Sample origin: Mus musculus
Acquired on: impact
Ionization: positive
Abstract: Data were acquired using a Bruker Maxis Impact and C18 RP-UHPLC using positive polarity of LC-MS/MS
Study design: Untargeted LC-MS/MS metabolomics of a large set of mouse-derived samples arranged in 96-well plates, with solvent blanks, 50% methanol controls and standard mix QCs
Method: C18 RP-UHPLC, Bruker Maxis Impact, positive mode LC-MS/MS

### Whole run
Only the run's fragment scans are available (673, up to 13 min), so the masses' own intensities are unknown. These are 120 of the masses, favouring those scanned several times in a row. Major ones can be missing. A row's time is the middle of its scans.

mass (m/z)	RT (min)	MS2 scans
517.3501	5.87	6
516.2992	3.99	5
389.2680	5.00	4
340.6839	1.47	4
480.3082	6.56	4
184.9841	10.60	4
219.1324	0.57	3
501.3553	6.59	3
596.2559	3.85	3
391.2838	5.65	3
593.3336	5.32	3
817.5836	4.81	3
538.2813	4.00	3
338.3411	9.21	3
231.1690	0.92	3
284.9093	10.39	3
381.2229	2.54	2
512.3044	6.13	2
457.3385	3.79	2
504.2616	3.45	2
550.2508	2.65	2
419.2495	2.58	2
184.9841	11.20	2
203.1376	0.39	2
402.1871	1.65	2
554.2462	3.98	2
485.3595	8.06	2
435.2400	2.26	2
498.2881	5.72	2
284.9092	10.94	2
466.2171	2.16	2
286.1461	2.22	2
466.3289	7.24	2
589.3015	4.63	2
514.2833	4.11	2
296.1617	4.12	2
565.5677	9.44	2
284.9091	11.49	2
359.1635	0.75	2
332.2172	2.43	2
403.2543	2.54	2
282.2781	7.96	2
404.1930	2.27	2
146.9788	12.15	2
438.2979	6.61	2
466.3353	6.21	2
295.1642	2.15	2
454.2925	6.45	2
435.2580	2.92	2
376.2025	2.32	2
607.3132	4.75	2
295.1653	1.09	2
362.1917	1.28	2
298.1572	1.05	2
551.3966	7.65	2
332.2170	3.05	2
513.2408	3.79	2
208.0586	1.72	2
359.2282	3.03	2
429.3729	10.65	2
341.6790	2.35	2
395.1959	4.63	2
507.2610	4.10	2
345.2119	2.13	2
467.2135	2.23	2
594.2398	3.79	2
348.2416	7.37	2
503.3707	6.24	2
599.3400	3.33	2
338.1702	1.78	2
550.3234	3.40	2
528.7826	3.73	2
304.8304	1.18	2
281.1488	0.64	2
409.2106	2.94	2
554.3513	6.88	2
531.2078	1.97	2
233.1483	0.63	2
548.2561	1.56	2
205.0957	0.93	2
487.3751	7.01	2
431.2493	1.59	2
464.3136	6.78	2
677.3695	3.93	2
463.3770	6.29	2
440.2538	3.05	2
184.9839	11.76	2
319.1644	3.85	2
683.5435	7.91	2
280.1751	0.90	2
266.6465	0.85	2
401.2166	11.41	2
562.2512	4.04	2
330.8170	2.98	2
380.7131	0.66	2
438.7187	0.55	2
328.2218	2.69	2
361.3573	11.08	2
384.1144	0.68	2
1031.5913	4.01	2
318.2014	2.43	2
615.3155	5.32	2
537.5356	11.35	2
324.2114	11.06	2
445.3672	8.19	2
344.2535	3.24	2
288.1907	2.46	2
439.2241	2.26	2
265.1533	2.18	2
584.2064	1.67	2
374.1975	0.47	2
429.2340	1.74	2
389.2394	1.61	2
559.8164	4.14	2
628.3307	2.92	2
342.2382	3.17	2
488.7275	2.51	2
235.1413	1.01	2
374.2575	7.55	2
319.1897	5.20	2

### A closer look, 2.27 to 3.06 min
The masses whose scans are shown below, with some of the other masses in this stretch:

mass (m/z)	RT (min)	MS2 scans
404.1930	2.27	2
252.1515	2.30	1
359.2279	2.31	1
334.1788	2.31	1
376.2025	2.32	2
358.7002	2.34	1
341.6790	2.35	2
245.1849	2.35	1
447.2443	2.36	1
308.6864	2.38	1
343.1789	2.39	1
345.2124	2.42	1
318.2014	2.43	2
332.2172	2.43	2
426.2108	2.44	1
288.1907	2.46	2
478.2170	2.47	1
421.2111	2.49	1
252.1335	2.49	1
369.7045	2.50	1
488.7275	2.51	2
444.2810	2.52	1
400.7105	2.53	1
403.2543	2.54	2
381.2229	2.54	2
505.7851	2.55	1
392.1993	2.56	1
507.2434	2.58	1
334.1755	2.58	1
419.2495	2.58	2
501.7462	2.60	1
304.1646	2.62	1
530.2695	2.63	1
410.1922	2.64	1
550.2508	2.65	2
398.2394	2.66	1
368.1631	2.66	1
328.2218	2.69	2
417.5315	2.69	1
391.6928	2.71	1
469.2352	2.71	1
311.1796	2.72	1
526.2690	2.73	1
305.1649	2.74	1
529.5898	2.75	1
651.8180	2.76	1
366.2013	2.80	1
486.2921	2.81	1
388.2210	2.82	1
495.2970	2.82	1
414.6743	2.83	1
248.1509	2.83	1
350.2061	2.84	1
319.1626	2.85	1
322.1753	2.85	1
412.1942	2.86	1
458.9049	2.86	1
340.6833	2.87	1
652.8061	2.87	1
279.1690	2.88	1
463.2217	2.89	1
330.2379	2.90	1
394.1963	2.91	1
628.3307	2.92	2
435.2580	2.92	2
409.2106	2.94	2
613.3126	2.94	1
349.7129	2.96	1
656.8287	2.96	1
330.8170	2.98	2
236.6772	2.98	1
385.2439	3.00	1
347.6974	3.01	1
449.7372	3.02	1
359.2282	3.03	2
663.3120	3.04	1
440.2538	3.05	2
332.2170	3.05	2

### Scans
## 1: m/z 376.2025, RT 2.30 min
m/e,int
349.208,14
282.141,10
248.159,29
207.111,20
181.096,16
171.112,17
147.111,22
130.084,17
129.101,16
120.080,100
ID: Low-mass fragments fit 147.111 C6H15N2O2+.

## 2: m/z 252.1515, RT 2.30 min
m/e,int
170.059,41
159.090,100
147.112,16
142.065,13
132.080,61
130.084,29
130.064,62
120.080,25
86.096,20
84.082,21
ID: Low-mass fragments fit 132.080 C9H10N+, 86.096 C5H12N+. Often a marker: 86.096 (leucine or isoleucine immonium); isomers are possible.

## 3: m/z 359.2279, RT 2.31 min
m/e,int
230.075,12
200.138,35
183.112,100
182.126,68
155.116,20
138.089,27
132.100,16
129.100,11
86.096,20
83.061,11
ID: Tentatively Gln-Val-Leu, CC(C)CC(NC(=O)C(NC(=O)C(N)CCC(N)=O)C(C)C)C(=O)O or a related isomer (C16H30N4O5, [M+H]+). (p = 0.52).
Annotated peaks:
  230.075 C8H12N3O5+ loss of C8H19N
  200.138 C9H18N3O2+ loss of C7H13NO3
  183.112 C9H15N2O2+ loss of C7H16N2O3
  182.126 C9H16N3O+ loss of C7H15NO4
  155.116 C8H15N2O+
  132.100 C6H14NO2+
  86.096 C5H12N+
  83.061 C4H7N2+
Structure candidates for C16H30N4O5 [M+H]+, most likely first:
  0.37 Gln-Val-Leu, CC(C)CC(NC(=O)C(NC(=O)C(N)CCC(N)=O)C(C)C)C(=O)O
  0.11 Gln-Val-Ile, CCC(C)C(NC(=O)C(NC(=O)C(N)CCC(N)=O)C(C)C)C(=O)O
  0.52 other

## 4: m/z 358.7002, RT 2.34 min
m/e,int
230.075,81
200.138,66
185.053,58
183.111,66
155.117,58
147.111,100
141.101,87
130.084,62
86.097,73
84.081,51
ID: Low-mass fragments fit 155.117 C8H15N2O+, 147.111 C6H15N2O2+, 86.097 C5H12N+. Often a marker: 86.097 (leucine or isoleucine immonium); isomers are possible.

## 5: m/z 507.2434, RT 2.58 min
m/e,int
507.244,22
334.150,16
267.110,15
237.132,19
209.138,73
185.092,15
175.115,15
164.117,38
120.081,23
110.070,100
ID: Not annotated.

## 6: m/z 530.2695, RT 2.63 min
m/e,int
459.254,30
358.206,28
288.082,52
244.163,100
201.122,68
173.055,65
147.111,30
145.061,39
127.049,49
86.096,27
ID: Low-mass fragments fit 127.049 C5H7N2O2+, 86.096 C5H12N+. Often a marker: 86.096 (leucine or isoleucine immonium); isomers are possible.

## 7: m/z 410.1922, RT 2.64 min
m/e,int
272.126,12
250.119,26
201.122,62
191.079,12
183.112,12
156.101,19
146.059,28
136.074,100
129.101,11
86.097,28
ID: Ion C19H28N3O7+, likely [M+H]+ of C19H27N3O7; structure open. (p = 0.90). Likely class: Polypeptides.
Annotated peaks:
  272.126 C16H18NO3+ loss of C3H10N2O4
  250.119 C14H18O4+•
  201.122 C9H17N2O3+
  191.079 C10H11N2O2+
  183.112 C9H15N2O2+
  156.101 C8H14NO2+
  146.059 C9H8NO+
  136.074 C8H10NO+
  129.101 C6H13N2O+
  86.097 C5H12N+

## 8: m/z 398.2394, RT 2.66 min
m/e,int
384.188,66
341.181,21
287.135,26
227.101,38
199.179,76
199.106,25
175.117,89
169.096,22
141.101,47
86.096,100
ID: Low-mass fragments fit 86.096 C5H12N+. Often a marker: 86.096 (leucine or isoleucine immonium); isomers are possible.

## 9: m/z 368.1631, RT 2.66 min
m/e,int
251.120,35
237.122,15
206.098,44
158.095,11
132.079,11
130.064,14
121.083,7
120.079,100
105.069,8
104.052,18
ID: Ion C17H26N3O4S+, likely [M+H]+ of C17H25N3O4S; structure open. (p = 0.98).
Annotated peaks:
  251.120 C13H19N2OS+ loss of C4H7NO3
  237.122 C12H17N2O3+ loss of C5H9NOS
  206.098 C12H16NS+ loss of C5H10N2O4
  158.095 C11H12N+
  132.079 C9H10N+
  130.064 C9H8N+
  105.069 C8H9+
  104.052 C4H10NS+
Structure candidates for C17H25N3O4S [M+H]+, most likely first:
  0.47 Met-Phe-Ala, CSCCC(N)C(=O)NC(Cc1ccccc1)C(=O)NC(C)C(=O)O
  0.53 other

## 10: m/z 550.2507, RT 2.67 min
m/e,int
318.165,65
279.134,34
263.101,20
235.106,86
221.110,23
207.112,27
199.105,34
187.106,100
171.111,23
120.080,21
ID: Ion C25H36N5O9+, likely [M+H]+ of C25H35N5O9; structure open. (p = 0.90). Likely class: Polypeptides. A better scan would help confirm this.
Annotated peaks:
  263.101 C13H15N2O4+
  235.106 C12H15N2O3+
  207.112 C11H15N2O2+
  199.105 C9H15N2O3+
  187.106 C8H15N2O3+
  171.111 C8H15N2O2+
Structure candidates for C25H35N5O9 [M+H]+, most likely first:
  0.19 CC(NC(=O)C1CCCN1C(=O)C(NC(=O)C(Cc1ccccc1)NC(=O)C(N)CC(=O)O)C(C)O)C(=O)O (in silico)
  0.81 other

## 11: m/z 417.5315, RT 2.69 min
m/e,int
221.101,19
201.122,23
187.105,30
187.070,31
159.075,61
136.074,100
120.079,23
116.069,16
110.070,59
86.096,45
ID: Low-mass fragments fit 116.069 C5H10NO2+, 110.070 C5H8N3+, 86.096 C5H12N+. Often a marker: 110.070 (histidine immonium), 86.096 (leucine or isoleucine immonium); isomers are possible.

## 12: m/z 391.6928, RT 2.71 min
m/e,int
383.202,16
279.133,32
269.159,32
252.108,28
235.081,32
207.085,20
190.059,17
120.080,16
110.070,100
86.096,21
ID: Low-mass fragments fit 86.096 C5H12N+.

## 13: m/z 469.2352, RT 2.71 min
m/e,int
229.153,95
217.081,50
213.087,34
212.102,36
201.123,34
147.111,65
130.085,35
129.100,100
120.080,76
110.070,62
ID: Low-mass fragments fit 147.111 C6H15N2O2+.

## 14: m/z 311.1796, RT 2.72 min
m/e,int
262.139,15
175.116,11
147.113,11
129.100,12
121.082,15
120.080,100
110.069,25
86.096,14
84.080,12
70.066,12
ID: Low-mass fragments fit 86.096 C5H12N+, 84.080 C5H10N+.

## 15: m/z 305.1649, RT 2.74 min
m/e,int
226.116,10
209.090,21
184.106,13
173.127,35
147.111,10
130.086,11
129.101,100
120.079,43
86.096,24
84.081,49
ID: Low-mass fragments fit 147.111 C6H15N2O2+, 86.096 C5H12N+, 84.081 C5H10N+. Often a marker: 86.096 (leucine or isoleucine immonium), 84.081 (lysine or pipecolate immonium); isomers are possible.

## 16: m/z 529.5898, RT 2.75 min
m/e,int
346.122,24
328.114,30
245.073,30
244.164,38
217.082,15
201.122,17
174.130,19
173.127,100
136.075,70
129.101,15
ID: Unassigned.

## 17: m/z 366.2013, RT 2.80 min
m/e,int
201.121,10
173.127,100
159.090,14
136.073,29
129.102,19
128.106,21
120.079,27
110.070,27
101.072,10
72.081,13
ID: Ion C18H28N3O5+, likely [M+H]+ of C18H27N3O5; structure open. (p = 0.97).
Annotated peaks:
  201.121 C9H17N2O3+ loss of C9H11NO2
  173.127 C8H17N2O2+ loss of C10H11NO3
  159.090 C10H11N2+
  129.102 C6H13N2O+
  128.106 C7H14NO+
  110.070 C5H8N3+
  72.081 C4H10N+

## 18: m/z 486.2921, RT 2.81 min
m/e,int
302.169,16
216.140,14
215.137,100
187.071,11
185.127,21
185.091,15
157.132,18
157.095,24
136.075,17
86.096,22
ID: Ion C22H40N5O7+, likely [M+H]+ of C22H39N5O7; structure open. (p = 0.85). Likely class: Polypeptides.
Annotated peaks:
  302.169 C13H24N3O5+ loss of C9H16N2O2
  215.137 C10H19N2O3+
  187.071 C7H11N2O4+
  185.127 C9H17N2O2+
  185.091 C8H13N2O3+
  157.132 C8H17N2O+
  157.095 C7H13N2O2+
  136.075 C8H10NO+
  86.096 C5H12N+

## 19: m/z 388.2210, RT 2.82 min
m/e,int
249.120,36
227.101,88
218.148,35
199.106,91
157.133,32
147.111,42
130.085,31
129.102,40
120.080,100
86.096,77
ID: Low-mass fragments fit 129.102 C6H13N2O+, 86.096 C5H12N+. Often a marker: 86.096 (leucine or isoleucine immonium); isomers are possible.

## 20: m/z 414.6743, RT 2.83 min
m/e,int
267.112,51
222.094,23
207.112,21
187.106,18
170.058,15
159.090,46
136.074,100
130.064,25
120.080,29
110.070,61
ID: Low-mass fragments fit 159.090 C10H11N2+, 130.064 C9H8N+. Often a marker: 159.090 (tryptophan immonium), 130.064 (indole methylene); isomers are possible.

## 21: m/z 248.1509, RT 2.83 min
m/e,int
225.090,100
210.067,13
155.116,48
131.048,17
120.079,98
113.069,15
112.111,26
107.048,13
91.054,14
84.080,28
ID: Low-mass fragments fit 112.111 C7H14N+, 84.080 C5H10N+. Often a marker: 84.080 (lysine or pipecolate immonium); isomers are possible.

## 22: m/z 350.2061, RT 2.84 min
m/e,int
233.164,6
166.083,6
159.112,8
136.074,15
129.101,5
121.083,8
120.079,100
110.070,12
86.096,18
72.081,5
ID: Ion C18H28N3O4+, likely [M+H]+ of C18H27N3O4; structure open. (p = 0.99).
Annotated peaks:
  233.164 C14H21N2O+ loss of C4H7NO3
  159.112 C7H15N2O2+ loss of C11H13NO2
  136.074 C8H10NO+
  129.101 C6H13N2O+
  110.070 C5H8N3+
  86.096 C5H12N+
  72.081 C4H10N+
Structure candidates for C18H27N3O4 [M+H]+, most likely first:
  0.14 Phe-Leu-Ala, CC(C)CC(NC(=O)C(N)Cc1ccccc1)C(=O)NC(C)C(=O)O
  0.07 Phe-Ala-Ile, CCC(C)C(NC(=O)C(C)NC(=O)C(N)Cc1ccccc1)C(=O)O
  0.06 Phe-Ile-Ala, CCC(C)C(NC(=O)C(N)Cc1ccccc1)C(=O)NC(C)C(=O)O
  0.73 other

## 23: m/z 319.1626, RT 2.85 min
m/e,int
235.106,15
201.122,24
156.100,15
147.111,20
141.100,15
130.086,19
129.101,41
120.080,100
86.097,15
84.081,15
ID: Best ion formula, uncertain: C17H23N2O4+. This ion alone may not settle the call. (p = 0.66).
Annotated peaks:
  235.106 C12H15N2O3+ loss of C5H8O
  201.122 C9H17N2O3+ loss of C8H6O
  156.100 C8H14NO2+ loss of C9H9NO2
  147.111 C6H15N2O2+ loss of C11H8O2
  141.100 C7H13N2O+ loss of C10H10O3
  130.086 C6H12NO2+ loss of C11H11NO2
  129.101 C6H13N2O+ loss of C11H10O3
  84.081 C5H10N+

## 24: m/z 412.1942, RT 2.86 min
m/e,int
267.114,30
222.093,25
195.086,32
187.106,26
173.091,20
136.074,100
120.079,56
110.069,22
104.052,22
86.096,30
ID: Low-mass fragments fit 86.096 C5H12N+. Often a marker: 86.096 (leucine or isoleucine immonium); isomers are possible.

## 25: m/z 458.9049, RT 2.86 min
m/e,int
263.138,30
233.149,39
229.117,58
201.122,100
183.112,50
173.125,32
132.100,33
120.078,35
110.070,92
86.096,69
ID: Low-mass fragments fit 86.096 C5H12N+. Often a marker: 86.096 (leucine or isoleucine immonium); isomers are possible.

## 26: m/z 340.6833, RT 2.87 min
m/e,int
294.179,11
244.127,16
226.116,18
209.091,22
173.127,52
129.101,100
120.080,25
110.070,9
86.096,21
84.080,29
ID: Low-mass fragments fit 86.096 C5H12N+, 84.080 C5H10N+. Often a marker: 86.096 (leucine or isoleucine immonium), 84.080 (lysine or pipecolate immonium); isomers are possible.

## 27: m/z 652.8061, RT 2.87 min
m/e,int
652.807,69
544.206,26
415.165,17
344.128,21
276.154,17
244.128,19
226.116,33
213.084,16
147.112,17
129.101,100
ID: No confident match or formula.

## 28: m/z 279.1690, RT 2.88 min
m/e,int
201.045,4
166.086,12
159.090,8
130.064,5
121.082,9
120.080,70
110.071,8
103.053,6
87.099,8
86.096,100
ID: Tentative: H-Leu-Phe-OH (C15H22N2O3, [M+H]+), c1ccc(CC(NC(=O)C(N)CC(C)C)C(=O)O)cc1, or a close isomer. Class: Organic acids and derivatives > Carboxylic acids and derivatives.
Annotated peaks:
  166.086 C9H12NO2+ loss of C6H11NO
  159.090 C10H11N2+ loss of C5H12O3
  86.096 C5H12N+ loss of C10H11NO3

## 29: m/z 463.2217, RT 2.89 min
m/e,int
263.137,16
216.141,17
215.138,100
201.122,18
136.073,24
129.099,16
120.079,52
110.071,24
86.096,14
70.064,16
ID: Best ion formula, uncertain: C22H31N4O7+. A better scan would help confirm this. (p = 0.62).
Annotated peaks:
  263.137 C14H19N2O3+
  215.138 C10H19N2O3+
  201.122 C9H17N2O3+
  110.071 C5H8N3+
  86.096 C5H12N+
  70.064 C4H8N+

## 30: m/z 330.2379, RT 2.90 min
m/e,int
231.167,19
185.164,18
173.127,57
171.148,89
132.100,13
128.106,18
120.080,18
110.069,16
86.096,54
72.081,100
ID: Ion C16H32N3O4+, likely [M+H]+ of C16H31N3O4; structure open. (p = 0.98).
Annotated peaks:
  231.167 C11H23N2O3+ loss of C5H9NO
  185.164 C10H21N2O+ loss of C6H11NO3
  173.127 C8H17N2O2+ loss of C8H15NO2
  171.148 C9H19N2O+ loss of C7H13NO3
  132.100 C6H14NO2+ loss of C10H18N2O2
  128.106 C7H14NO+
  110.069 C5H8N3+
  86.096 C5H12N+
  72.081 C4H10N+

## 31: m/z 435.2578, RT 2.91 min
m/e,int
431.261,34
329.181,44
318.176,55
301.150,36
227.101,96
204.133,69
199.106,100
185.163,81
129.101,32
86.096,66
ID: Low-mass fragments fit 86.096 C5H12N+. Often a marker: 86.096 (leucine or isoleucine immonium); isomers are possible.

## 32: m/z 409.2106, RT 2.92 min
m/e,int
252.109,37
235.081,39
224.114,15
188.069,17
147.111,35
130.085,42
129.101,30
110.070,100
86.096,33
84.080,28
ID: Low-mass fragments fit 147.111 C6H15N2O2+, 86.096 C5H12N+, 84.080 C5H10N+. Often a marker: 86.096 (leucine or isoleucine immonium), 84.080 (lysine or pipecolate immonium); isomers are possible.

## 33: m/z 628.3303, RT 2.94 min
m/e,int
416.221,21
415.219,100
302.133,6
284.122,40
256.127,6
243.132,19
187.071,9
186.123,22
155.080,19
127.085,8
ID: Ion C27H46N7O10+, likely [M+H]+ of C27H45N7O10; structure open. (p = 0.98).
Annotated peaks:
  186.123 C8H16N3O2+
  155.080 C7H11N2O2+
  127.085 C6H11N2O+
Structure candidates for C27H45N7O10 [M+H]+, most likely first:
  0.08 CCC(C)C(NC(=O)C(CCC(=O)O)NC(=O)CNC(=O)C1CCCN1C(=O)C(NC(=O)C(N)CC(N)=O)C(C)C)C(=O)O (in silico)
  0.03 CC(C)CC(NC(=O)C(CCC(=O)O)NC(=O)CNC(=O)C1CCCN1C(=O)C(NC(=O)C(N)CC(N)=O)C(C)C)C(=O)O (in silico)
  0.89 other

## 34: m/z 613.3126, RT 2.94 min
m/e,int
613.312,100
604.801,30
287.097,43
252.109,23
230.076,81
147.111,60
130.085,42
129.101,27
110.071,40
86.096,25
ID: Best ion formula, uncertain: C25H46N6NaO10+. This ion alone may not settle the call. (p = 0.52).
Annotated peaks:
  613.312 precursor
  147.111 C6H15N2O2+
  130.085 C6H12NO2+
  129.101 C6H13N2O+
  110.071 C5H8N3+
  86.096 C5H12N+

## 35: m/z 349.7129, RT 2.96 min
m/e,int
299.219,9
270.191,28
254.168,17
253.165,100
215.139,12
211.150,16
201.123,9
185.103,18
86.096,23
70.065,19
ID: Low-mass fragments fit 86.096 C5H12N+, 70.065 C4H8N+. Often a marker: 86.096 (leucine or isoleucine immonium), 70.065 (proline immonium); isomers are possible.

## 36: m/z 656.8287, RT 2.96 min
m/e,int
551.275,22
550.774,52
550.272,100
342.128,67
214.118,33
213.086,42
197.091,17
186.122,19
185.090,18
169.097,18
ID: No confident match or formula.

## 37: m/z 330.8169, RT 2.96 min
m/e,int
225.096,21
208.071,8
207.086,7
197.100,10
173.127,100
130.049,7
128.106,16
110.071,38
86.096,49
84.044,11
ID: Low-mass fragments fit 130.049 C5H8NO3+, 86.096 C5H12N+, 84.044 C4H6NO+. Often a marker: 86.096 (leucine or isoleucine immonium); isomers are possible.

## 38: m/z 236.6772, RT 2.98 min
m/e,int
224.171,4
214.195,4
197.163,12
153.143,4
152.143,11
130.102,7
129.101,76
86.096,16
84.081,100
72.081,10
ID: Unknown.

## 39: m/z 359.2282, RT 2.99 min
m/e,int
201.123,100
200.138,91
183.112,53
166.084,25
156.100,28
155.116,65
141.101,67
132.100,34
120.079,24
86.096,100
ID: Tentatively Asn-Leu-Ile, CCC(C)C(NC(=O)C(CC(C)C)NC(=O)C(N)CC(N)=O)C(=O)O or a related isomer (C16H30N4O5, [M+H]+). (p = 0.52). Likely class: Polypeptides.
Annotated peaks:
  201.123 C9H17N2O3+ loss of C7H14N2O2
  200.138 C9H18N3O2+ loss of C7H13NO3
  183.112 C9H15N2O2+ loss of C7H16N2O3
  166.084 C9H12NO2+ loss of C7H19N3O3
  156.100 C8H14NO2+
  155.116 C8H15N2O+
  141.101 C7H13N2O+
  86.096 C5H12N+

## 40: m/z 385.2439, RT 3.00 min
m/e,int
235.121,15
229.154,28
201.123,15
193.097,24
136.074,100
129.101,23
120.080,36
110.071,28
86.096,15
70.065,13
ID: Ion C18H33N4O5+, likely [M+H]+ of C18H32N4O5; structure open. (p = 0.80).
Annotated peaks:
  229.154 C11H21N2O3+ loss of C7H12N2O2
  201.123 C9H17N2O3+ loss of C9H16N2O2
  193.097 C10H13N2O2+ loss of C8H20N2O3
  129.101 C6H13N2O+
  110.071 C5H8N3+
  86.096 C5H12N+
  70.065 C4H8N+

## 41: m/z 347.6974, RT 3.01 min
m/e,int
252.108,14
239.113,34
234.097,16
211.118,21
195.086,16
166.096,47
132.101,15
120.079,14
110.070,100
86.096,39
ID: Low-mass fragments fit 86.096 C5H12N+. Often a marker: 86.096 (leucine or isoleucine immonium); isomers are possible.

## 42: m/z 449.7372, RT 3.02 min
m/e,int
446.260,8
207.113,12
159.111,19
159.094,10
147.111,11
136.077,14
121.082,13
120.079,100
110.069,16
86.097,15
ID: Low-mass fragments fit 147.111 C6H15N2O2+, 86.097 C5H12N+. Often a marker: 86.097 (leucine or isoleucine immonium); isomers are possible.

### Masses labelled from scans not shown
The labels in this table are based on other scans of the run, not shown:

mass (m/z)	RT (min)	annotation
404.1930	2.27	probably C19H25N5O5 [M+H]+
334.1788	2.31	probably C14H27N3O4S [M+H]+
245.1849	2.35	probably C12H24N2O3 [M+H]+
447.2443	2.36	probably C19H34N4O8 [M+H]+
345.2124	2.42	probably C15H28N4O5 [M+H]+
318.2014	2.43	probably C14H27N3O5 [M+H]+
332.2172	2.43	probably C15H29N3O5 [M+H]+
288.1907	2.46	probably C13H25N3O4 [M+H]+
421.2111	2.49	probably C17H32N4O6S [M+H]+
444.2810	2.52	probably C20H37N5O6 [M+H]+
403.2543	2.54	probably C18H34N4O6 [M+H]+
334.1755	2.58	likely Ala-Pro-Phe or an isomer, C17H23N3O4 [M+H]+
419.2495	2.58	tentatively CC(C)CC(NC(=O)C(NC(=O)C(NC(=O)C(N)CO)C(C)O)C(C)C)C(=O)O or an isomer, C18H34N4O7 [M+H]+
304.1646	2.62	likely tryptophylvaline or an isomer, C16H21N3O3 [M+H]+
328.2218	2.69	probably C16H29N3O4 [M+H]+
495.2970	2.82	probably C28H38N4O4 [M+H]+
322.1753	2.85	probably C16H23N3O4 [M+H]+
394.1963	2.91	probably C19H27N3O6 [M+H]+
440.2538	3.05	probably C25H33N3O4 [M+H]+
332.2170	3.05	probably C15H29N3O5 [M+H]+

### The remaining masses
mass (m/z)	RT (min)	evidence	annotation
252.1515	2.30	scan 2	unassigned
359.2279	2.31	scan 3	tentatively Gln-Val-Leu or an isomer, C16H30N4O5 [M+H]+
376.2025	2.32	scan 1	unassigned
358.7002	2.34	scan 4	unassigned
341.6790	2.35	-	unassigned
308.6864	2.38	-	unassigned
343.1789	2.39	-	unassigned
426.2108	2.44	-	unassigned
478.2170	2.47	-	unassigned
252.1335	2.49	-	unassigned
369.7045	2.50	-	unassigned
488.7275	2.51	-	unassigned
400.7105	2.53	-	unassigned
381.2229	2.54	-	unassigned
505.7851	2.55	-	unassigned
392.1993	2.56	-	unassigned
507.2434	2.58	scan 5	unassigned
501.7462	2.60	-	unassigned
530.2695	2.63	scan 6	unassigned
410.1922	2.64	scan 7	probably C19H27N3O7 [M+H]+
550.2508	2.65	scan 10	probably C25H35N5O9 [M+H]+
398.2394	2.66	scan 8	unassigned
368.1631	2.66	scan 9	probably C17H25N3O4S [M+H]+
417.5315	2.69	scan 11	unassigned
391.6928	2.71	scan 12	unassigned
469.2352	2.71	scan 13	unassigned
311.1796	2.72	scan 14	unassigned
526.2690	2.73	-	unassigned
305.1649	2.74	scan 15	unassigned
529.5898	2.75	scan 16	unassigned
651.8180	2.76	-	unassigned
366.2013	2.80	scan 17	probably C18H27N3O5 [M+H]+
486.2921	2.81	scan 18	probably C22H39N5O7 [M+H]+
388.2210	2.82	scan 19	unassigned
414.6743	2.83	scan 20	unassigned
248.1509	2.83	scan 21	unassigned
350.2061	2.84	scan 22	probably C18H27N3O4 [M+H]+
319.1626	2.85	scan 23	tentatively C17H23N2O4+
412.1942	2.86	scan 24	unassigned
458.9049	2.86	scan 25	unassigned
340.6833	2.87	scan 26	unassigned
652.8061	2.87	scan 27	unassigned
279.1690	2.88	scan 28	tentatively H-Leu-Phe-OH or an isomer, C15H22N2O3 [M+H]+
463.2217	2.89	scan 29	tentatively C22H31N4O7+
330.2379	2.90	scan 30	probably C16H31N3O4 [M+H]+
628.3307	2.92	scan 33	probably C27H45N7O10 [M+H]+
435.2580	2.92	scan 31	unassigned
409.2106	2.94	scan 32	unassigned
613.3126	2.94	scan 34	tentatively C25H46N6NaO10+
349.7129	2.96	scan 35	unassigned
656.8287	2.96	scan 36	unassigned
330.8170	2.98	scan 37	unassigned
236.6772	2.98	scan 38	unassigned
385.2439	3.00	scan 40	probably C18H32N4O5 [M+H]+
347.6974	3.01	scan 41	unassigned
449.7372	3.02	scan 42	unassigned
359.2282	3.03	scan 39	tentatively Asn-Leu-Ile or an isomer, C16H30N4O5 [M+H]+
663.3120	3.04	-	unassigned